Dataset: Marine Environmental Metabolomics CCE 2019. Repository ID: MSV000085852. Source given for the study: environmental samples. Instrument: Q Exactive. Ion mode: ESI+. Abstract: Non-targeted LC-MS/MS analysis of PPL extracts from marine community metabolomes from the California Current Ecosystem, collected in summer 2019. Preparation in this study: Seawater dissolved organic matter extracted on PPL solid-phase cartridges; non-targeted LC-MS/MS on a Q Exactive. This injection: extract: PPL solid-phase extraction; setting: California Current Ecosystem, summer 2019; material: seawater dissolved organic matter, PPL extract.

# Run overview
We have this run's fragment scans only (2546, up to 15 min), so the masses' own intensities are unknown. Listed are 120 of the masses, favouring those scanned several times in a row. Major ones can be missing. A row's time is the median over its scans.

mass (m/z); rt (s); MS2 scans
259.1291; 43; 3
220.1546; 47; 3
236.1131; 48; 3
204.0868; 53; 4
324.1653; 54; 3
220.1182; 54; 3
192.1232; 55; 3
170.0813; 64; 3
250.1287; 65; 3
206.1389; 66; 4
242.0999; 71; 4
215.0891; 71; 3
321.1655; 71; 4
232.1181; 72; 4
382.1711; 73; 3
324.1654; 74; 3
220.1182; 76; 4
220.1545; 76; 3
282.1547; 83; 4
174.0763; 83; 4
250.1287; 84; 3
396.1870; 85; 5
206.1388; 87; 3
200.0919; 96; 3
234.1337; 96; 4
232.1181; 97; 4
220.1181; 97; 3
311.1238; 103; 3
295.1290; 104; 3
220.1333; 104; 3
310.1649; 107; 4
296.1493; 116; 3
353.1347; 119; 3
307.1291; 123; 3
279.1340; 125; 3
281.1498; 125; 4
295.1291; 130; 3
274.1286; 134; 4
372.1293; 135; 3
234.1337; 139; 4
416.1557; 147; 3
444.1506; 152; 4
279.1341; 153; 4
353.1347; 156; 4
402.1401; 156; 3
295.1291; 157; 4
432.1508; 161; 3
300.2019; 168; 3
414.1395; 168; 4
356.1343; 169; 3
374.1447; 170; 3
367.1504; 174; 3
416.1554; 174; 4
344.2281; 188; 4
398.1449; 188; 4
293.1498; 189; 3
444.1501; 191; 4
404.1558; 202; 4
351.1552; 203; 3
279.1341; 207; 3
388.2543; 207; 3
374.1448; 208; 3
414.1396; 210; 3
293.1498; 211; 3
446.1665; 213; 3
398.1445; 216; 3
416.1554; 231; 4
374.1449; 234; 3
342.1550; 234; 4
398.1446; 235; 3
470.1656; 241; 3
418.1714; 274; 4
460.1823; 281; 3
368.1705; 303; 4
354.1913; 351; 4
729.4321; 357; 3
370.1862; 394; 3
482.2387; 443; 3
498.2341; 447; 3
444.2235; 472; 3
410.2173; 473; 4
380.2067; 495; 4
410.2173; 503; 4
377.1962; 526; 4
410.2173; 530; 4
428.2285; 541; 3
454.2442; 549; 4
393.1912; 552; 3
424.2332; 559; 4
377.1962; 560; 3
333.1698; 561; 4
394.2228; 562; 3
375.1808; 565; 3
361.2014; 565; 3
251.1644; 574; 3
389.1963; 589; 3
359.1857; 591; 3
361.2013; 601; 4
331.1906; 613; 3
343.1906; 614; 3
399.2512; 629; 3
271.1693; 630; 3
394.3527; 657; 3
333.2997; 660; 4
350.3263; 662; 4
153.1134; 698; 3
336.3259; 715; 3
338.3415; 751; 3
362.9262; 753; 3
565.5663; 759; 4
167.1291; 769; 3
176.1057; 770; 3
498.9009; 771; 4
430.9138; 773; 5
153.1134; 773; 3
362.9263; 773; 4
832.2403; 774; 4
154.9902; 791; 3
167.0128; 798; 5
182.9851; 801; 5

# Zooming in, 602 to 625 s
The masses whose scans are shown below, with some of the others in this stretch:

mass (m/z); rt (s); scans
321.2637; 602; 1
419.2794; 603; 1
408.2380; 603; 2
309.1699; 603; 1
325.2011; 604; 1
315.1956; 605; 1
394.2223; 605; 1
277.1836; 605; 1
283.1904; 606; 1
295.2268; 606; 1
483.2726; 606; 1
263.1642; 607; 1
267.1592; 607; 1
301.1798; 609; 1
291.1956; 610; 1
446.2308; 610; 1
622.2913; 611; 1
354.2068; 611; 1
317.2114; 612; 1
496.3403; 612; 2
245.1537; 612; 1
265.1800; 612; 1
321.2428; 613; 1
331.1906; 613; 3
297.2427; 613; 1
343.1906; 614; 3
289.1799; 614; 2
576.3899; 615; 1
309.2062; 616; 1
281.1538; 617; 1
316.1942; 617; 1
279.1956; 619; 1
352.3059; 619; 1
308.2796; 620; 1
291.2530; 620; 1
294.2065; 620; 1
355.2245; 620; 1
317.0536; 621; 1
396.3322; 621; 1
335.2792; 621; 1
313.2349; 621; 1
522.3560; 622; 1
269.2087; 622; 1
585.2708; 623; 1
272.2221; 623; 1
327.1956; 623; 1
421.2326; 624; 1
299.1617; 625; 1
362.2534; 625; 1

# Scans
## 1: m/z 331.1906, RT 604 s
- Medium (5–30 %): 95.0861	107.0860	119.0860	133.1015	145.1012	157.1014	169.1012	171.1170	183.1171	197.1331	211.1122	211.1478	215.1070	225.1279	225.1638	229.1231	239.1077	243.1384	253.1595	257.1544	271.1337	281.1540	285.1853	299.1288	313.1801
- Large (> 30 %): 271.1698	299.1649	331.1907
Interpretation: Composition C20H27O4+; not identified further. Confidence 1.00.
Fragment ions: 95.0861 C7H11+; 107.0860 C8H11+; 119.0860 C9H11+; 133.1015 C10H13+; 145.1012 C11H13+; 157.1014 C12H13+; 169.1012 C13H13+; 171.1170 C13H15+; 183.1171 C14H15+; 197.1331 C15H17+; 211.1122 C15H15O+; 215.1070 C14H15O2+; 225.1279 C16H17O+; 225.1638 C17H21+; 229.1231 C15H17O2+; 243.1384 C16H19O2+ loss of C4H8O2; 253.1595 C18H21O+ loss of C2H6O3; 257.1544 C17H21O2+ loss of C3H6O2; 271.1337 C17H19O3+ loss of C3H8O; 271.1698 C18H23O2+ loss of C2H4O2; 281.1540 C19H21O2+; 285.1853 C19H25O2+ loss of CH2O2; 299.1649 C19H23O3+ loss of CH4O; 313.1801 C20H25O3+ loss of H2O; 331.1907 C20H27O4+ precursor

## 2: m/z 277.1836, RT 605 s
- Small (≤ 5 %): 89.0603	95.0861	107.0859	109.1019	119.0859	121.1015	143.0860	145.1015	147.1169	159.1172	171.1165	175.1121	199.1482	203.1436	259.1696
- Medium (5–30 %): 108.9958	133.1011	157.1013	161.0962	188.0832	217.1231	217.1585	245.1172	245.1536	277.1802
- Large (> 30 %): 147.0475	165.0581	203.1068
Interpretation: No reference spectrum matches. No confident formula.

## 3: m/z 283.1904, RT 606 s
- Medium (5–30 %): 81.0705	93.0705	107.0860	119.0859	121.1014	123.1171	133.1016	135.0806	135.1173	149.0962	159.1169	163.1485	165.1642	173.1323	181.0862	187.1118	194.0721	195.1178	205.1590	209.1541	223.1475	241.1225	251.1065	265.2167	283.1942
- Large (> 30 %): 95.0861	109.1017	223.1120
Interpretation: C16H27O4+; most likely C16H26O4 as [M+H]+. No structure assigned. Confidence 0.85.
Fragment ions: 81.0705 C6H9+; 93.0705 C7H9+; 95.0861 C7H11+; 107.0860 C8H11+; 109.1017 C8H13+; 119.0859 C9H11+; 121.1014 C9H13+; 123.1171 C9H15+; 133.1016 C10H13+; 135.0806 C9H11O+; 135.1173 C10H15+; 149.0962 C10H13O+; 163.1485 C12H19+; 165.1642 C12H21+; 173.1323 C13H17+; 181.0862 C10H13O3+; 187.1118 C13H15O+; 195.1178 C15H15+; 205.1590 C14H21O+ loss of C2H6O3; 209.1541 C13H21O2+ loss of C3H6O2; 283.1942 C16H27O4+ precursor

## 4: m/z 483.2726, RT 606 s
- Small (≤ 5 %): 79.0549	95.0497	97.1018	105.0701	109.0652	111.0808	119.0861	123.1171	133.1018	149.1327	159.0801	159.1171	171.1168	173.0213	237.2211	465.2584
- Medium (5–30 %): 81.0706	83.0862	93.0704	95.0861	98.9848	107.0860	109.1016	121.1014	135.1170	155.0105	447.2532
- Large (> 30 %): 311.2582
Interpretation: C22H44O9P+; most likely C22H43O9P as [M+H]+. No structure assigned. Confidence 0.98. Class: Glycerophospholipids.
Fragment ions: 81.0706 C6H9+; 83.0862 C6H11+; 93.0704 C7H9+; 95.0861 C7H11+; 97.1018 C7H13+; 98.9848 H4O4P+; 107.0860 C8H11+; 109.1016 C8H13+; 121.1014 C9H13+; 135.1170 C10H15+; 155.0105 C3H8O5P+; 311.2582 C19H35O3+; 447.2532 C22H40O7P+ loss of 2 H2O

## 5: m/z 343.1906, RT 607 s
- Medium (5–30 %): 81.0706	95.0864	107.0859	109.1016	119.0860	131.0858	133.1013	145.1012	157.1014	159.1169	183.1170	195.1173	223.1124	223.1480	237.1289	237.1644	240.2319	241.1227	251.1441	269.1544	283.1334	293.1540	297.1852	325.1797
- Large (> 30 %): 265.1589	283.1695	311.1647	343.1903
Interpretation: Composition C21H27O4+; not identified further. Confidence 0.99.
Fragment ions: 81.0706 C6H9+; 95.0864 C7H11+; 107.0859 C8H11+; 109.1016 C8H13+; 119.0860 C9H11+; 131.0858 C10H11+; 133.1013 C10H13+; 145.1012 C11H13+; 157.1014 C12H13+; 159.1169 C12H15+; 183.1170 C14H15+; 195.1173 C15H15+; 223.1124 C16H15O+; 237.1289 C17H17O+; 237.1644 C18H21+; 241.1227 C16H17O2+; 251.1441 C18H19O+ loss of C3H8O3; 265.1589 C19H21O+ loss of C2H6O3; 269.1544 C18H21O2+ loss of C3H6O2; 283.1334 C18H19O3+ loss of C3H8O; 283.1695 C19H23O2+ loss of C2H4O2; 293.1540 C20H21O2+; 297.1852 C20H25O2+ loss of CH2O2; 311.1647 C20H23O3+ loss of CH4O; 343.1903 C21H27O4+ precursor

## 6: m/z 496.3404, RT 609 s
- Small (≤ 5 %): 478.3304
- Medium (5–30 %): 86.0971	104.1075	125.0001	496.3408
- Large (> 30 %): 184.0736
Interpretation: Lipid: LPC 16:0 (C24H50NO7P, [M+H]+).
Fragment ions: 86.0971 C5H12N+; 104.1075 C5H14NO+; 125.0001 C2H6O4P+; 184.0736 C5H15NO4P+; 496.3408 C24H51NO7P+ precursor

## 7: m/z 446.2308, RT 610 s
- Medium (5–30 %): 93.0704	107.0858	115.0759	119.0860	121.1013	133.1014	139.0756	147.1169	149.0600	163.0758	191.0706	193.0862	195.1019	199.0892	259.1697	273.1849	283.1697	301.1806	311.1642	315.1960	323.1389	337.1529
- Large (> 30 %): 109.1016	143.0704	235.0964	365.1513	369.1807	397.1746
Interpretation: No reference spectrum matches. Formula candidates: C21H37NO7P+, score 0.56. Top candidate: [M+H]+ of C21H36NO7P. Assuming C21H37NO7P+: assigned ions: 365.1513 C19H26O5P+, 315.1960 C20H27O3+, 301.1806 C19H25O3+, 283.1697 C19H23O2+, 259.1697 C17H23O2+, 195.1019 C11H15O3+, 193.0862 C11H13O3+, 191.0706 C11H11O3+, 163.0758 C10H11O2+, 149.0600 C9H9O2+, 147.1169 C11H15+, 143.0704 C7H11O3+, 139.0756 C8H11O2+, 133.1014 C10H13+, 121.1013 C9H13+, 119.0860 C9H11+, 115.0759 C6H11O2+, 109.1016 C8H13+, 107.0858 C8H11+, 93.0704 C7H9+.

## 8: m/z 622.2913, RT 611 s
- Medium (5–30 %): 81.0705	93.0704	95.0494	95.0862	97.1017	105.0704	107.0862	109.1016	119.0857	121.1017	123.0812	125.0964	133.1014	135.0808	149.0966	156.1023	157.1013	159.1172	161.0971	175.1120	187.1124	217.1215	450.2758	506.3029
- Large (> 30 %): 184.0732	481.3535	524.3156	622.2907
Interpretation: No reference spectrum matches. No confident formula. Losses from the precursor: H3PO4 to 524.3156. Small ions: 159.1172 C12H15+, 157.1013 C12H13+, 156.1023 C8H14NO2+, 149.0966 C10H13O+, 135.0808 C9H11O+, 133.1014 C10H13+, 125.0964 C8H13O+, 123.0812 C8H11O+, 121.1017 C9H13+, 119.0857 C9H11+, 109.1016 C8H13+, 107.0862 C8H11+, 105.0704 C8H9+, 97.1017 C7H13+, 95.0862 C7H11+, 95.0494 C6H7O+, 93.0704 C7H9+, 81.0705 C6H9+.

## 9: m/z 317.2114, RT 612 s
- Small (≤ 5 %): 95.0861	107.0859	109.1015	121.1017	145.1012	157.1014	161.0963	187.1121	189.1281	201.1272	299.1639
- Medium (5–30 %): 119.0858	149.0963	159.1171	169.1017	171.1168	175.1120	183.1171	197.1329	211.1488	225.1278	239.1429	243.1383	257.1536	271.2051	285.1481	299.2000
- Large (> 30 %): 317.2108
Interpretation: Composition C20H29O3+; not identified further. Confidence 1.00.
Fragment ions: 95.0861 C7H11+; 107.0859 C8H11+; 109.1015 C8H13+; 119.0858 C9H11+; 121.1017 C9H13+; 145.1012 C11H13+; 149.0963 C10H13O+; 157.1014 C12H13+; 159.1171 C12H15+; 161.0963 C11H13O+; 169.1017 C13H13+; 171.1168 C13H15+; 175.1120 C12H15O+; 183.1171 C14H15+; 187.1121 C13H15O+; 189.1281 C13H17O+; 197.1329 C15H17+; 211.1488 C16H19+; 243.1383 C16H19O2+ loss of C4H10O; 317.2108 C20H29O3+ precursor

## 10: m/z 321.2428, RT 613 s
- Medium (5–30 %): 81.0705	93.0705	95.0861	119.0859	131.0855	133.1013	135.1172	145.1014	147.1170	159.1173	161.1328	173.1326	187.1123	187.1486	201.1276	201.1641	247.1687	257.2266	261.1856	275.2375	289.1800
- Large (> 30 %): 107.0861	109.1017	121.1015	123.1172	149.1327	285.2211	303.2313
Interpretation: C20H33O3+; most likely C20H32O3 as [M+H]+. No structure assigned. Confidence 0.83.
Fragment ions: 81.0705 C6H9+; 93.0705 C7H9+; 95.0861 C7H11+; 107.0861 C8H11+; 109.1017 C8H13+; 119.0859 C9H11+; 121.1015 C9H13+; 123.1172 C9H15+; 131.0855 C10H11+; 133.1013 C10H13+; 135.1172 C10H15+; 145.1014 C11H13+; 147.1170 C11H15+; 149.1327 C11H17+; 159.1173 C12H15+; 161.1328 C12H17+; 173.1326 C13H17+; 187.1486 C14H19+; 201.1641 C15H21+; 257.2266 C19H29+ loss of CH2O2 + H2O; 261.1856 C17H25O2+ loss of C3H8O; 275.2375 C19H31O+ loss of CH2O2

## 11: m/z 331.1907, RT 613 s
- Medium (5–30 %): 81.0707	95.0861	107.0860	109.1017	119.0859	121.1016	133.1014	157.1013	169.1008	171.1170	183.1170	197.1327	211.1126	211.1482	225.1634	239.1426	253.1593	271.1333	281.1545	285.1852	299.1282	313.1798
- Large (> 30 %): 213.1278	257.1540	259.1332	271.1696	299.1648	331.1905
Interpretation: Composition C20H27O4+; not identified further. Confidence 1.00.
Fragment ions: 81.0707 C6H9+; 95.0861 C7H11+; 107.0860 C8H11+; 109.1017 C8H13+; 119.0859 C9H11+; 121.1016 C9H13+; 133.1014 C10H13+; 157.1013 C12H13+; 171.1170 C13H15+; 183.1170 C14H15+; 197.1327 C15H17+; 211.1126 C15H15O+; 211.1482 C16H19+; 213.1278 C15H17O+; 253.1593 C18H21O+ loss of C2H6O3; 257.1540 C17H21O2+ loss of C3H6O2; 259.1332 C16H19O3+ loss of C4H8O; 271.1333 C17H19O3+ loss of C3H8O; 271.1696 C18H23O2+ loss of C2H4O2; 281.1545 C19H21O2+; 285.1852 C19H25O2+ loss of CH2O2; 299.1648 C19H23O3+ loss of CH4O; 331.1905 C20H27O4+ precursor

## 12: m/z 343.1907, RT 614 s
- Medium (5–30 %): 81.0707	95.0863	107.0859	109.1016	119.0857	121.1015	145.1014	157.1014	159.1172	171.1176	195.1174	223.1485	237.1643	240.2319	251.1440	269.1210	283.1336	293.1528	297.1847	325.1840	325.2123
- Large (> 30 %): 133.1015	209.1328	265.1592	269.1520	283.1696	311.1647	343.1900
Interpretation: Composition C21H27O4+; not identified further. Confidence 1.00.
Fragment ions: 81.0707 C6H9+; 95.0863 C7H11+; 107.0859 C8H11+; 109.1016 C8H13+; 119.0857 C9H11+; 121.1015 C9H13+; 133.1015 C10H13+; 145.1014 C11H13+; 157.1014 C12H13+; 159.1172 C12H15+; 171.1176 C13H15+; 195.1174 C15H15+; 209.1328 C16H17+; 223.1485 C17H19+; 237.1643 C18H21+; 251.1440 C18H19O+ loss of C3H8O3; 265.1592 C19H21O+ loss of C2H6O3; 283.1336 C18H19O3+ loss of C3H8O; 283.1696 C19H23O2+ loss of C2H4O2; 311.1647 C20H23O3+ loss of CH4O; 343.1900 C21H27O4+ precursor

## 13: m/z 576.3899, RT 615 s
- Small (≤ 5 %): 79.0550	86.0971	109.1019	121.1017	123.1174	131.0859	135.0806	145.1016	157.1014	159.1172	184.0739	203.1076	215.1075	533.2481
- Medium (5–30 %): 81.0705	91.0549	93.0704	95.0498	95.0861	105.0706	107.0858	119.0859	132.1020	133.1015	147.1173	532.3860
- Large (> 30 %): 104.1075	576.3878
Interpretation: Tentative composition C31H55NNaO7+. The call may need more than this one scan. Confidence 0.61.
Fragment ions: 79.0550 C6H7+; 81.0705 C6H9+; 86.0971 C5H12N+; 91.0549 C7H7+; 93.0704 C7H9+; 95.0498 C6H7O+; 95.0861 C7H11+; 104.1075 C5H14NO+; 105.0706 C8H9+; 107.0858 C8H11+; 109.1019 C8H13+; 119.0859 C9H11+; 121.1017 C9H13+; 123.1174 C9H15+; 131.0859 C10H11+; 132.1020 C6H14NO2+; 133.1015 C10H13+; 135.0806 C9H11O+; 145.1016 C11H13+; 147.1173 C11H15+; 157.1014 C12H13+; 159.1172 C12H15+; 203.1076 C13H15O2+; 215.1075 C14H15O2+; 576.3878 C31H55NNaO7+ precursor

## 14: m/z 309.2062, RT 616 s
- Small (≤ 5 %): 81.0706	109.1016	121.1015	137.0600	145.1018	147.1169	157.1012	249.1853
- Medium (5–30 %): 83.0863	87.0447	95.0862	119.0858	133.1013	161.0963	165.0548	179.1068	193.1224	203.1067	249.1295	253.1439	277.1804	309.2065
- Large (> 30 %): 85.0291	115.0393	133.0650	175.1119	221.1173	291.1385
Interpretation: Composition C18H29O4+; not identified further. Confidence 1.00.
Fragment ions: 81.0706 C6H9+; 83.0863 C6H11+; 85.0291 C4H5O2+; 87.0447 C4H7O2+; 95.0862 C7H11+; 109.1016 C8H13+; 115.0393 C5H7O3+; 119.0858 C9H11+; 121.1015 C9H13+; 133.0650 C9H9O+; 133.1013 C10H13+; 137.0600 C8H9O2+; 145.1018 C11H13+; 147.1169 C11H15+; 157.1012 C12H13+; 161.0963 C11H13O+; 165.0548 C9H9O3+; 175.1119 C12H15O+; 179.1068 C11H15O2+; 193.1224 C12H17O2+; 221.1173 C13H17O3+ loss of C5H12O; 249.1853 C16H25O2+ loss of C2H4O2; 253.1439 C14H21O4+ loss of C4H8; 277.1804 C17H25O3+ loss of CH4O; 309.2065 C18H29O4+ precursor

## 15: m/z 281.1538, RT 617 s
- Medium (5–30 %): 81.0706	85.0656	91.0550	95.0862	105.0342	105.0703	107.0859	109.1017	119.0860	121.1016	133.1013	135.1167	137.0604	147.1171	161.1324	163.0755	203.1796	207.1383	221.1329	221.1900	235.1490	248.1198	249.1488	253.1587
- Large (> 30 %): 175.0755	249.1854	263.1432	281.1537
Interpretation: C19H21O2+; most likely C19H20O2 as [M+H]+. No structure assigned. Confidence 0.85.
Fragment ions: 81.0706 C6H9+; 85.0656 C5H9O+; 91.0550 C7H7+; 95.0862 C7H11+; 105.0342 C7H5O+; 105.0703 C8H9+; 107.0859 C8H11+; 109.1017 C8H13+; 119.0860 C9H11+; 121.1016 C9H13+; 133.1013 C10H13+; 135.1167 C10H15+; 137.0604 C8H9O2+; 147.1171 C11H15+; 161.1324 C12H17+; 163.0755 C10H11O2+; 175.0755 C11H11O2+; 221.1329 C17H17+ loss of C2H4O2; 235.1490 C18H19+ loss of CH2O2; 253.1587 C18H21O+ loss of CO; 263.1432 C19H19O+ loss of H2O; 281.1537 C19H21O2+ precursor

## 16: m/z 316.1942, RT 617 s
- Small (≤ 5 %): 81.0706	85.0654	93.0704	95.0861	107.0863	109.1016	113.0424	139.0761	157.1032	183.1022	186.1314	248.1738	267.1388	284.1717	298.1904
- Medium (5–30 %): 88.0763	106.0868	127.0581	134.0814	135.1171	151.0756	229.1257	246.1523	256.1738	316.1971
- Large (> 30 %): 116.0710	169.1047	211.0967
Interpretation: Tentative composition C16H30NO3S+. Confidence 0.59.
Fragment ions: 88.0763 C4H10NO+; 95.0861 C7H11+; 106.0868 C4H12NO2+; 116.0710 C5H10NO2+; 127.0581 C7H11S+; 134.0814 C5H12NO3+; 135.1171 C10H15+; 151.0756 C9H11O2+; 169.1047 C10H17S+; 186.1314 C10H20NS+; 229.1257 C12H21O2S+ loss of C4H9NO; 246.1523 C12H24NO2S+ loss of C4H6O; 256.1738 C14H26NOS+ loss of C2H4O2; 316.1971 C16H30NO3S+ precursor

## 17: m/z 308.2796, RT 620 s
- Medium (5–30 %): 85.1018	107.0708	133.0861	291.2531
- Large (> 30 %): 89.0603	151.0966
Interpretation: [M+NH4]+ of C16H34O4; a weak lead is 2-[2-(2-decoxyethoxy)ethoxy]ethanol, CCCCCCCCCCOCCOCCOCCO or something close to it. Confidence 0.56.
Fragment ions: 85.1018 C6H13+; 107.0708 C4H11O3+; 151.0966 C6H15O4+; 291.2531 C16H35O4+ loss of NH3

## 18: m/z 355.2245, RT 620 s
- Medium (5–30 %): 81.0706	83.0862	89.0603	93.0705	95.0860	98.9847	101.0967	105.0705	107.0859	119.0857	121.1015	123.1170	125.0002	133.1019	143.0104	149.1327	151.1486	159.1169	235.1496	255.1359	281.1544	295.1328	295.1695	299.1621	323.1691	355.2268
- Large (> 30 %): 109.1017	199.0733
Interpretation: C16H36O6P+; most likely C16H35O6P as [M+H]+. No structure assigned. A better scan would help confirm this. Confidence 0.91.
Fragment ions: 81.0706 C6H9+; 83.0862 C6H11+; 89.0603 C4H9O2+; 93.0705 C7H9+; 95.0860 C7H11+; 98.9847 H4O4P+; 101.0967 C6H13O+; 105.0705 C8H9+; 107.0859 C8H11+; 109.1017 C8H13+; 119.0857 C9H11+; 121.1015 C9H13+; 123.1170 C9H15+; 125.0002 C2H6O4P+; 133.1019 C10H13+; 143.0104 C2H8O5P+; 149.1327 C11H17+; 151.1486 C11H19+; 159.1169 C12H15+; 199.0733 C6H16O5P+; 255.1359 C10H24O5P+; 299.1621 C12H28O6P+ loss of C4H8; 355.2268 C16H36O6P+ precursor
Possible structures for C16H35O6P [M+H]+ (probability): CCCCOCCOP(=O)(OCCCC)OCCOCCCC (in silico), p=0.20; other, p=0.80

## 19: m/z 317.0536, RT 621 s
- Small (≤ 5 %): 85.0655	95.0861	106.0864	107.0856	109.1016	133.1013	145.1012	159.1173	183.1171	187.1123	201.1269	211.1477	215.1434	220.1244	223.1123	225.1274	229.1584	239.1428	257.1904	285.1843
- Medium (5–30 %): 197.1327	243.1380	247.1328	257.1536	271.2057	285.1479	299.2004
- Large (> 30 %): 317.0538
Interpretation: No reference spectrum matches. No confident formula. Small ions: 109.1016 C8H13+, 107.0856 C8H11+, 106.0864 C4H12NO2+, 95.0861 C7H11+, 85.0655 C5H9O+.

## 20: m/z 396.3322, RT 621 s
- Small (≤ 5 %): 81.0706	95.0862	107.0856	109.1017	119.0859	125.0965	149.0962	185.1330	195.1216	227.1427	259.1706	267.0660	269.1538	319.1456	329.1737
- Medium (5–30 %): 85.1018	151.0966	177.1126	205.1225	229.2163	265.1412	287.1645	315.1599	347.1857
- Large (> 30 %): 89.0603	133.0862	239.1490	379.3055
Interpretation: C20H46NO6+; most likely C20H42O6 as [M+NH4]+. No structure assigned. Confidence 0.89. Class: Organooxygen compounds.
Fragment ions: 85.1018 C6H13+; 89.0603 C4H9O2+; 95.0862 C7H11+; 107.0856 C8H11+; 119.0859 C9H11+; 133.0862 C6H13O3+; 149.0962 C10H13O+; 151.0966 C6H15O4+; 177.1126 C8H17O4+; 185.1330 C14H17+; 239.1490 C10H23O6+; 379.3055 C20H43O6+ loss of NH3
Possible structures for C20H42O6 [M+NH4]+ (probability): 2-[2-[2-[2-(2-decoxyethoxy)ethoxy]ethoxy]ethoxy]ethanol, CCCCCCCCCCOCCOCCOCCOCCOCCO, p=0.52; CCCCC(C)CCCCOCCOCCOCCOCCOCCO, p=0.06; CCCCCCC(C)CCOCCOCCOCCOCCOCCO, p=0.05; CC(C)CCCCCCCOCCOCCOCCOCCOCCO, p=0.04; CCCCCC(C)CCCOCCOCCOCCOCCOCCO, p=0.04; other, p=0.29

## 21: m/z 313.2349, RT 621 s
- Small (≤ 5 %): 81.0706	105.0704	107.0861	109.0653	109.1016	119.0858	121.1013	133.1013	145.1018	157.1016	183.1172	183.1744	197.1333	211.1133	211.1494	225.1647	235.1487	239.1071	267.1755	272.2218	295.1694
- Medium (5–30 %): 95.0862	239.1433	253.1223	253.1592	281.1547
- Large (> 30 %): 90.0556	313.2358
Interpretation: Elutes with scan 17, and the two masses fit one molecule, C16H34O4, as [M+NH4]+ there and [M+Na]+ here. The ion is then C16H34NaO4+.

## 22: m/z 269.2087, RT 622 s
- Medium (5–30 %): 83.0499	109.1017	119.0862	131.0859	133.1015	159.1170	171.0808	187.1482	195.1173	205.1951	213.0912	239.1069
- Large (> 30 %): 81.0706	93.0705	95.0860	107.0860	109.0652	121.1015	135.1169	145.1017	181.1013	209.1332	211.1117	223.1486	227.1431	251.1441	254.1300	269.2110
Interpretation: Tentative composition C14H30NaO3+. Another ion of the same compound would help confirm this.

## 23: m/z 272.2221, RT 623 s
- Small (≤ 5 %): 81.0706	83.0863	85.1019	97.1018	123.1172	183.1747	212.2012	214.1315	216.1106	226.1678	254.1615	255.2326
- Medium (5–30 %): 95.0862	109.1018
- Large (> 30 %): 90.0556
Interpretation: Level 3: C15H29NO3 | [M+H]+ | CCCCCCCCCCCC(=O)NC(C)C(=O)O or isomer Ambiguous: N-Dodecanoyl-N-methylglycine fits too.
Fragment ions: 81.0706 C6H9+; 83.0863 C6H11+; 85.1019 C6H13+; 90.0556 C3H8NO2+; 95.0862 C7H11+; 109.1018 C8H13+; 123.1172 C9H15+; 183.1747 C12H23O+ loss of C3H7NO2

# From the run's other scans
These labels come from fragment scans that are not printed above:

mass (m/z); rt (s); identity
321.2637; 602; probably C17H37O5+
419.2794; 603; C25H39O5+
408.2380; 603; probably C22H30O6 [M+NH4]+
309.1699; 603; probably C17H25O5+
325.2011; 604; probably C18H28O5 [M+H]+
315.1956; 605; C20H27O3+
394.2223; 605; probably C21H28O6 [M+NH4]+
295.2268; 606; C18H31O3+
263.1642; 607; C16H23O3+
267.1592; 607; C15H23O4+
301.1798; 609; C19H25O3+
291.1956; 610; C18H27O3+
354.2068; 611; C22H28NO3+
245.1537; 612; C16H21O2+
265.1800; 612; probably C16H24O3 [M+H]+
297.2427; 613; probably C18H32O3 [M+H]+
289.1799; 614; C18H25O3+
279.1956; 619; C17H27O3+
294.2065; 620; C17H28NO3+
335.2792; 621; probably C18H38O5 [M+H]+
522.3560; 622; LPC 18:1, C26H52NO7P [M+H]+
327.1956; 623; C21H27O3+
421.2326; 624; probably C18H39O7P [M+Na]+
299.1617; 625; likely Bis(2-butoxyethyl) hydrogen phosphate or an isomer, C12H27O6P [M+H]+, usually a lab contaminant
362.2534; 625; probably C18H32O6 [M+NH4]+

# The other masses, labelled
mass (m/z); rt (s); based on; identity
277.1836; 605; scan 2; unknown
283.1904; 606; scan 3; probably C16H26O4 [M+H]+
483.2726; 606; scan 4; probably C22H43O9P [M+H]+
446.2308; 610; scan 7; unknown
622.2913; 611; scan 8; unknown
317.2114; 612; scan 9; C20H29O3+
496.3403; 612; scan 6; LPC 16:0, C24H50NO7P [M+H]+
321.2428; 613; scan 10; probably C20H32O3 [M+H]+
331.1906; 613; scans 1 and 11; C20H27O4+
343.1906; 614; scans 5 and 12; C21H27O4+
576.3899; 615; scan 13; tentatively C31H55NNaO7+
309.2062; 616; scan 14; C18H29O4+
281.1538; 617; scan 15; probably C19H20O2 [M+H]+
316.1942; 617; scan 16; tentatively C16H30NO3S+
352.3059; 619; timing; probably [M+NH4]+ of the molecule that gives 335.2792 (C18H38O5)
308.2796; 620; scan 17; tentatively 2-[2-(2-decoxyethoxy)ethoxy]ethanol or an isomer, C16H34O4 [M+NH4]+, usually a lab contaminant
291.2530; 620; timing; probably [M+H]+ of the molecule that gives 308.2796 (tentatively 2-[2-(2-decoxyethoxy)ethoxy]ethanol or an isomer), usually a lab contaminant
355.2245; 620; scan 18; probably C16H35O6P [M+H]+
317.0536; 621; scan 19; unknown
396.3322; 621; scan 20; probably C20H42O6 [M+NH4]+
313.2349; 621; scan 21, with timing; probably [M+Na]+ of the molecule that gives 308.2796 (tentatively 2-[2-(2-decoxyethoxy)ethoxy]ethanol or an isomer), usually a lab contaminant
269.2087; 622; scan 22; tentatively C14H30NaO3+
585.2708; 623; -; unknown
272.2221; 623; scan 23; tentatively CCCCCCCCCCCC(=O)NC(C)C(=O)O or an isomer, C15H29NO3 [M+H]+

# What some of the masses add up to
- At 620 s, 3 masses probably come from one molecule, tentatively 2-[2-(2-decoxyethoxy)ethoxy]ethanol or an isomer (C16H34O4), usually a lab contaminant: 308.2796 [M+NH4]+, 291.2530 [M+H]+ and 313.2349 [M+Na]+.
- At 621 s, 2 masses probably come from one molecule, C18H38O5: 335.2792 [M+H]+ and 352.3059 [M+NH4]+.